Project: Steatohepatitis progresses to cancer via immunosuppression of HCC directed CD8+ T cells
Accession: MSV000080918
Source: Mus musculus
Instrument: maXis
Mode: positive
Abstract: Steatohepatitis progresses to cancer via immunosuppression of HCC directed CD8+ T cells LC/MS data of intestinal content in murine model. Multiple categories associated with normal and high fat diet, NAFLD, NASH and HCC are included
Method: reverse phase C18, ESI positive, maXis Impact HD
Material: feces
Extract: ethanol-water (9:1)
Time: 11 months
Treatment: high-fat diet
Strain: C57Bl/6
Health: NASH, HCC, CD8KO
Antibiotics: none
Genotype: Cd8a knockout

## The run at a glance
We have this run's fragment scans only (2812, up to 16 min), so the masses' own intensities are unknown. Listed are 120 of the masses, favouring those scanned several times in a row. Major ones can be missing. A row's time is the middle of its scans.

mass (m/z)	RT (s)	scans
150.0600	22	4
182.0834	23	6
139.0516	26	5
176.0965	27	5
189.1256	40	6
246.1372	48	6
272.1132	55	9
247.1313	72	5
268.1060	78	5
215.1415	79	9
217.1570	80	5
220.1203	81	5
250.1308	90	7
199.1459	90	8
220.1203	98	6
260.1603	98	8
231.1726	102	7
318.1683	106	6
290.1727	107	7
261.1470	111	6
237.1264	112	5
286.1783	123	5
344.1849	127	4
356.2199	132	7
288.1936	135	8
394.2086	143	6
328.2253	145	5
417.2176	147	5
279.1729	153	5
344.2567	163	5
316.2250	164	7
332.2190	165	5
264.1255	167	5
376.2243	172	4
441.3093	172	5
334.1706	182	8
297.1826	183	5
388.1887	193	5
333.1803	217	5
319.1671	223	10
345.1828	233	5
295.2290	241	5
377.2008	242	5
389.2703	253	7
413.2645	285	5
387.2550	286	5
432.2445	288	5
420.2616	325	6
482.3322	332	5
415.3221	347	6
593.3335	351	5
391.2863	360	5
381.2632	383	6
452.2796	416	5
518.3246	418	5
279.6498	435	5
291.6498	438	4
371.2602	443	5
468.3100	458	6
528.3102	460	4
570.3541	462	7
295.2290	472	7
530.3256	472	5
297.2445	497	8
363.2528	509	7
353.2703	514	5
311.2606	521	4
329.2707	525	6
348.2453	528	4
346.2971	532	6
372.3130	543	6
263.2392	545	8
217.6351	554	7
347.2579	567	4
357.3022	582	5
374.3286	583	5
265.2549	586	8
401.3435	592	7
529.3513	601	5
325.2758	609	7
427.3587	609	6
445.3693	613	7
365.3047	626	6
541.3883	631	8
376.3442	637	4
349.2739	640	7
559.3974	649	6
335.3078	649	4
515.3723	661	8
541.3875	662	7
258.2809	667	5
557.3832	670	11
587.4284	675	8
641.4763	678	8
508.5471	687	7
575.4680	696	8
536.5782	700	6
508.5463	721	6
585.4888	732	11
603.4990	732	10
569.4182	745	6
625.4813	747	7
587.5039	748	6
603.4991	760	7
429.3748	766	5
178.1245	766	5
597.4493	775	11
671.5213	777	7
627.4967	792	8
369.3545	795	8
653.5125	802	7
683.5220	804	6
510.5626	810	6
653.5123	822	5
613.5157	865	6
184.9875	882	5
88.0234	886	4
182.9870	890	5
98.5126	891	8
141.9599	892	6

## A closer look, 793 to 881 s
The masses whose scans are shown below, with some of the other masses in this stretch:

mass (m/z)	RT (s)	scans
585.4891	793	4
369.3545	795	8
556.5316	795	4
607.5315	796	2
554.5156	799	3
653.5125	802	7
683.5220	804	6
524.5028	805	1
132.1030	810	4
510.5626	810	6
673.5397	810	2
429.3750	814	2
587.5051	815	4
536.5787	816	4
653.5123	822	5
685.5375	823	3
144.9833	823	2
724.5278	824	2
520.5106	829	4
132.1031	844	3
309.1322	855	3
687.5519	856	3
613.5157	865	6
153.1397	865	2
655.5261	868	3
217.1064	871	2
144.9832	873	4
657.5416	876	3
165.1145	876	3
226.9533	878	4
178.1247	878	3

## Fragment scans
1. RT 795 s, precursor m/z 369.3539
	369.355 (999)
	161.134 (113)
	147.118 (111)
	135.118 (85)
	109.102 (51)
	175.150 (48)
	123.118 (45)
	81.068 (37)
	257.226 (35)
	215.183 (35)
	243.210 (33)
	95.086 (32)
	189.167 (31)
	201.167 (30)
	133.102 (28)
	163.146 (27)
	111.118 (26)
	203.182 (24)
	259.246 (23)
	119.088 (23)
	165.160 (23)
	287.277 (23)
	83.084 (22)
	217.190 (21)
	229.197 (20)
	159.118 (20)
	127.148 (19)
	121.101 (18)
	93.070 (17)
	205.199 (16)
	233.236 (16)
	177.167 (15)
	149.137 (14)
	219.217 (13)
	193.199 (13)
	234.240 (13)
Ion formula C27H45+; adduct and structure open.
Annotated peaks:
369.355 = C27H45+ precursor
287.277 = C21H35+ (loss of C6H10)
259.246 = C19H31+
257.226 = C19H29+
243.210 = C18H27+
229.197 = C17H25+
215.183 = C16H23+
205.199 = C15H25+
203.182 = C15H23+
201.167 = C15H21+
193.199 = C14H25+
189.167 = C14H21+
175.150 = C13H19+
161.134 = C12H17+
159.118 = C12H15+
147.118 = C11H15+
135.118 = C10H15+
133.102 = C10H13+
127.148 = C9H19+
123.118 = C9H15+
121.101 = C9H13+
119.088 = C9H11+
111.118 = C8H15+
109.102 = C8H13+
95.086 = C7H11+
93.070 = C7H9+

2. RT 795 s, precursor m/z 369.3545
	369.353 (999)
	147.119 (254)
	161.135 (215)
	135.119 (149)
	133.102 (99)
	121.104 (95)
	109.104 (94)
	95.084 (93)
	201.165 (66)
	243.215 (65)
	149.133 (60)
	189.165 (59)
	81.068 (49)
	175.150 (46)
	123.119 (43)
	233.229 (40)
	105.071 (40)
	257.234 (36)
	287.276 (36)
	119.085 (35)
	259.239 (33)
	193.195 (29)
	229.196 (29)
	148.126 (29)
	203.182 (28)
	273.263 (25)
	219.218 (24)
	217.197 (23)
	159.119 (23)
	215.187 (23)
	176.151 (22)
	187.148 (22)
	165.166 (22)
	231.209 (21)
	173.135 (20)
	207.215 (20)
Ion formula C27H45+; adduct and structure open. Likely class: Steroids and steroid derivatives.
Annotated peaks:
369.353 = C27H45+ precursor
287.276 = C21H35+ (loss of C6H10)
243.215 = C18H27+
233.229 = C17H29+
229.196 = C17H25+
217.197 = C16H25+
203.182 = C15H23+
201.165 = C15H21+
193.195 = C14H25+
189.165 = C14H21+
187.148 = C14H19+
175.150 = C13H19+
173.135 = C13H17+
165.166 = C12H21+
161.135 = C12H17+
159.119 = C12H15+
149.133 = C11H17+
147.119 = C11H15+
135.119 = C10H15+
133.102 = C10H13+
123.119 = C9H15+
121.104 = C9H13+
119.085 = C9H11+
109.104 = C8H13+
105.071 = C8H9+

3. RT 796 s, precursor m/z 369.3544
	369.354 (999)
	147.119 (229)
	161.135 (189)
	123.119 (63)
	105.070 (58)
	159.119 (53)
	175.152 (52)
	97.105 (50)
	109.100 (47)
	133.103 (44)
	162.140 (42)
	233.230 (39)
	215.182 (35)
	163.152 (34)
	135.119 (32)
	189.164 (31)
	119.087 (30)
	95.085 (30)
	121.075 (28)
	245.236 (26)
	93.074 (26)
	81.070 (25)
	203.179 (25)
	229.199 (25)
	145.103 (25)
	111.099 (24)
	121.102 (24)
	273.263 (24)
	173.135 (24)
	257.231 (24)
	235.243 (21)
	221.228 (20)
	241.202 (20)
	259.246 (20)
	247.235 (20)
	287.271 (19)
Ion formula C27H45+; adduct and structure open. Likely class: Steroids and steroid derivatives.
Annotated peaks:
369.354 = C27H45+ precursor
273.263 = C20H33+ (loss of C7H12)
259.246 = C19H31+
257.231 = C19H29+
235.243 = C17H31+
233.230 = C17H29+
229.199 = C17H25+
221.228 = C16H29+
215.182 = C16H23+
203.179 = C15H23+
189.164 = C14H21+
173.135 = C13H17+
161.135 = C12H17+
159.119 = C12H15+
147.119 = C11H15+
145.103 = C11H13+
135.119 = C10H15+
133.103 = C10H13+
123.119 = C9H15+
121.102 = C9H13+
119.087 = C9H11+
109.100 = C8H13+
105.070 = C8H9+
95.085 = C7H11+
81.070 = C6H9+

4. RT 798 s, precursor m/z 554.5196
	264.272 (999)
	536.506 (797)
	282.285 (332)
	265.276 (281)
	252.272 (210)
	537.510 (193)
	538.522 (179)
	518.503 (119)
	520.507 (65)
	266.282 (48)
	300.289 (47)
C34H68NO4+; most likely C34H67NO4 as [M+H]+. No structure assigned. Likely class: Organooxygen compounds.
Annotated peaks:
536.506 = C34H66NO3+ (loss of H2O)
518.503 = C34H64NO2+ (loss of 2 H2O)
300.289 = C18H38NO2+
282.285 = C18H36NO+
264.272 = C18H34N+
252.272 = C17H34N+

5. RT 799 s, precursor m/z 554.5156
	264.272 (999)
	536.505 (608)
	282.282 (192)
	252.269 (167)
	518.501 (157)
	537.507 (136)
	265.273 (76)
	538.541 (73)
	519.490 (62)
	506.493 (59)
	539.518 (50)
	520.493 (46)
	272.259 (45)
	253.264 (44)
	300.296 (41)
C34H68NO4+; most likely C34H67NO4 as [M+H]+. No structure assigned.
Annotated peaks:
536.505 = C34H66NO3+ (loss of H2O)
518.501 = C34H64NO2+ (loss of 2 H2O)
506.493 = C33H64NO2+ (loss of CH4O2)
282.282 = C18H36NO+
272.259 = C16H34NO2+
264.272 = C18H34N+
252.269 = C17H34N+

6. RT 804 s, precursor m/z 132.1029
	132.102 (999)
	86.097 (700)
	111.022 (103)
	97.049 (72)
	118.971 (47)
C6H14NO2+; most likely C6H13NO2 as [M+H]+. No structure assigned. Likely class: Carboxylic acids and derivatives.
Chance of each structure for C6H13NO2 [M+H]+:
Isoleucine, CCC(C)C(N)C(=O)O (0.30)
Leucine, CC(C)CC(N)C(=O)O (0.05)
something else (0.65)
Annotated peaks:
132.102 = C6H14NO2+ precursor
86.097 = C5H12N+ (loss of CH2O2)

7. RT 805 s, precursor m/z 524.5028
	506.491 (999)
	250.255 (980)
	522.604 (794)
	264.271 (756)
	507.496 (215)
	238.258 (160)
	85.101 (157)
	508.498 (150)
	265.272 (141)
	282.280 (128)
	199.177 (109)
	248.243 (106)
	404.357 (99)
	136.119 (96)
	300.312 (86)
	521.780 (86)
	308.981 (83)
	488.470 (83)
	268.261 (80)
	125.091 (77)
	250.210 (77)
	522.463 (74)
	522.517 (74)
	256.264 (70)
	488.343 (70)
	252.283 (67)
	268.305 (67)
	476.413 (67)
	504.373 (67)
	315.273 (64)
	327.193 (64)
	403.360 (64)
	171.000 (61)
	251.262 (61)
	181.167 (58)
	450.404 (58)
C33H66NO3+; most likely C33H65NO3 as [M+H]+. No structure assigned. Likely class: Sphingolipids.
Annotated peaks:
506.491 = C33H64NO2+ (loss of H2O)
282.280 = C18H36NO+
268.305 = C18H38N+
264.271 = C18H34N+
256.264 = C16H34NO+
250.255 = C17H32N+
238.258 = C16H32N+
85.101 = C6H13+

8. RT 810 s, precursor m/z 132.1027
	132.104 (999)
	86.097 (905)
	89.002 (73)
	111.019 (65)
C6H14NO2+; most likely C6H13NO2 as [M+H]+. No structure assigned. Likely class: Carboxylic acids and derivatives.
Annotated peaks:
132.104 = C6H14NO2+ precursor
86.097 = C5H12N+ (loss of CH2O2)

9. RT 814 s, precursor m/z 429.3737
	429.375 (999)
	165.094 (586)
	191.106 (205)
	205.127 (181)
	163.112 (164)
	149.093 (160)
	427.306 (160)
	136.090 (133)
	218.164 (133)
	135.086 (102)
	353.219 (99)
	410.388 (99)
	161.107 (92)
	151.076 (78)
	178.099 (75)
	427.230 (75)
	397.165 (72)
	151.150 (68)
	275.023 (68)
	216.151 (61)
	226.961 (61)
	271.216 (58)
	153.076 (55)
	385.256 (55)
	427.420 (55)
Ion formula C29H49O2+; adduct and structure open.
Annotated peaks:
429.375 = C29H49O2+ precursor
191.106 = C12H15O2+
165.094 = C10H13O2+
163.112 = C11H15O+
151.150 = C11H19+
151.076 = C9H11O2+

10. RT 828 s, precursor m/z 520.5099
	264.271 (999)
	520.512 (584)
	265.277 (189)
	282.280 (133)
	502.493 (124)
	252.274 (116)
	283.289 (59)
Ion formula C34H66NO2+; adduct and structure open. Likely class: Sphingolipids.
Annotated peaks:
520.512 = C34H66NO2+ precursor
282.280 = C18H36NO+
264.271 = C18H34N+
252.274 = C17H34N+

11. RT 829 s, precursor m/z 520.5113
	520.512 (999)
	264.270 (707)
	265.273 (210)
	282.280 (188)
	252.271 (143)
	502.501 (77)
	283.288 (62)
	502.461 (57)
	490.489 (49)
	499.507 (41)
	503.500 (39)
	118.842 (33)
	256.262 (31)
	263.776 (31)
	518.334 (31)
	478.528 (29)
Ion formula C34H66NO2+; adduct and structure open. Likely class: Sphingolipids.
Annotated peaks:
520.512 = C34H66NO2+ precursor
502.501 = C34H64NO+ (loss of H2O)
282.280 = C18H36NO+
264.270 = C18H34N+
252.271 = C17H34N+

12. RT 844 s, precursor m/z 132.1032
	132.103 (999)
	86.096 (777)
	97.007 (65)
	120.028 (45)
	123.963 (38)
C6H14NO2+; most likely C6H13NO2 as [M+H]+. No structure assigned. Likely class: Carboxylic acids and derivatives.
Chance of each structure for C6H13NO2 [M+H]+:
Leucine, CC(C)CC(N)C(=O)O (0.36)
Isoleucine, CCC(C)C(N)C(=O)O (0.03)
something else (0.61)
Annotated peaks:
132.103 = C6H14NO2+ precursor
86.096 = C5H12N+ (loss of CH2O2)

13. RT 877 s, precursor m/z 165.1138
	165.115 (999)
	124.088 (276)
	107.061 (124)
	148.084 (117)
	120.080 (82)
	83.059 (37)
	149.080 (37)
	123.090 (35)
Ion formula C8H13N4+; adduct and structure open.
Annotated peaks:
165.115 = C8H13N4+ precursor
124.088 = C6H10N3+ (loss of C2H3N)
107.061 = C6H7N2+ (loss of C2H6N2)
83.059 = C4H7N2+ (loss of C4H6N2)

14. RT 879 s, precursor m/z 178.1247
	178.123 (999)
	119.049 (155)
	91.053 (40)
Ion formula C11H16NO+; adduct and structure open.
Chance of each structure for C11H16NO [M]+:
trimethyl(phenacyl)azanium, C[N+](C)(C)CC(=O)c1ccccc1 (0.15)
(2-formylphenyl)methyl-trimethylazanium, C[N+](C)(C)Cc1ccccc1C=O (0.05)
something else (0.80)
Annotated peaks:
178.123 = C11H16NO+ precursor
119.049 = C8H7O+ (loss of C3H9N)

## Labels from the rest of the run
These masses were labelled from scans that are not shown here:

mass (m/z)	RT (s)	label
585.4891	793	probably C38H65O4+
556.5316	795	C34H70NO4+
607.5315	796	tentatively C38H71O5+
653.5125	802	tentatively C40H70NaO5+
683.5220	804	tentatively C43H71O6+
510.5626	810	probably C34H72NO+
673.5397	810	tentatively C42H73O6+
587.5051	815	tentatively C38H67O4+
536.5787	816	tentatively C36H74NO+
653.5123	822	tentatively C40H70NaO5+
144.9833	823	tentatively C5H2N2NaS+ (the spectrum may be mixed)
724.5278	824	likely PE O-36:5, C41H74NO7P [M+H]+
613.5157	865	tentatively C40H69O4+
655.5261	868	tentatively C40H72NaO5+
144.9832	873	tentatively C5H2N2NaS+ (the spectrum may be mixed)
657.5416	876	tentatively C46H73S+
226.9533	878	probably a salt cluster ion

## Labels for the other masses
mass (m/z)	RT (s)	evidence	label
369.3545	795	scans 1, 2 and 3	C27H45+
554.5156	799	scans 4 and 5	probably C34H67NO4 [M+H]+
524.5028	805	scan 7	probably C33H65NO3 [M+H]+
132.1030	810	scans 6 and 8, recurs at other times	probably C6H13NO2 [M+H]+ (perhaps background, or a peak's tail)
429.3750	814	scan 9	C29H49O2+
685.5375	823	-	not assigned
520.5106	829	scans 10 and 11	C34H66NO2+
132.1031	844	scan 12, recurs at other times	probably C6H13NO2 [M+H]+ (perhaps background, or a peak's tail)
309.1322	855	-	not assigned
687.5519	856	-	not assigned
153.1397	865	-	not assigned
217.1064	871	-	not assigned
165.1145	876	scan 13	C8H13N4+
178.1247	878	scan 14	C11H16NO+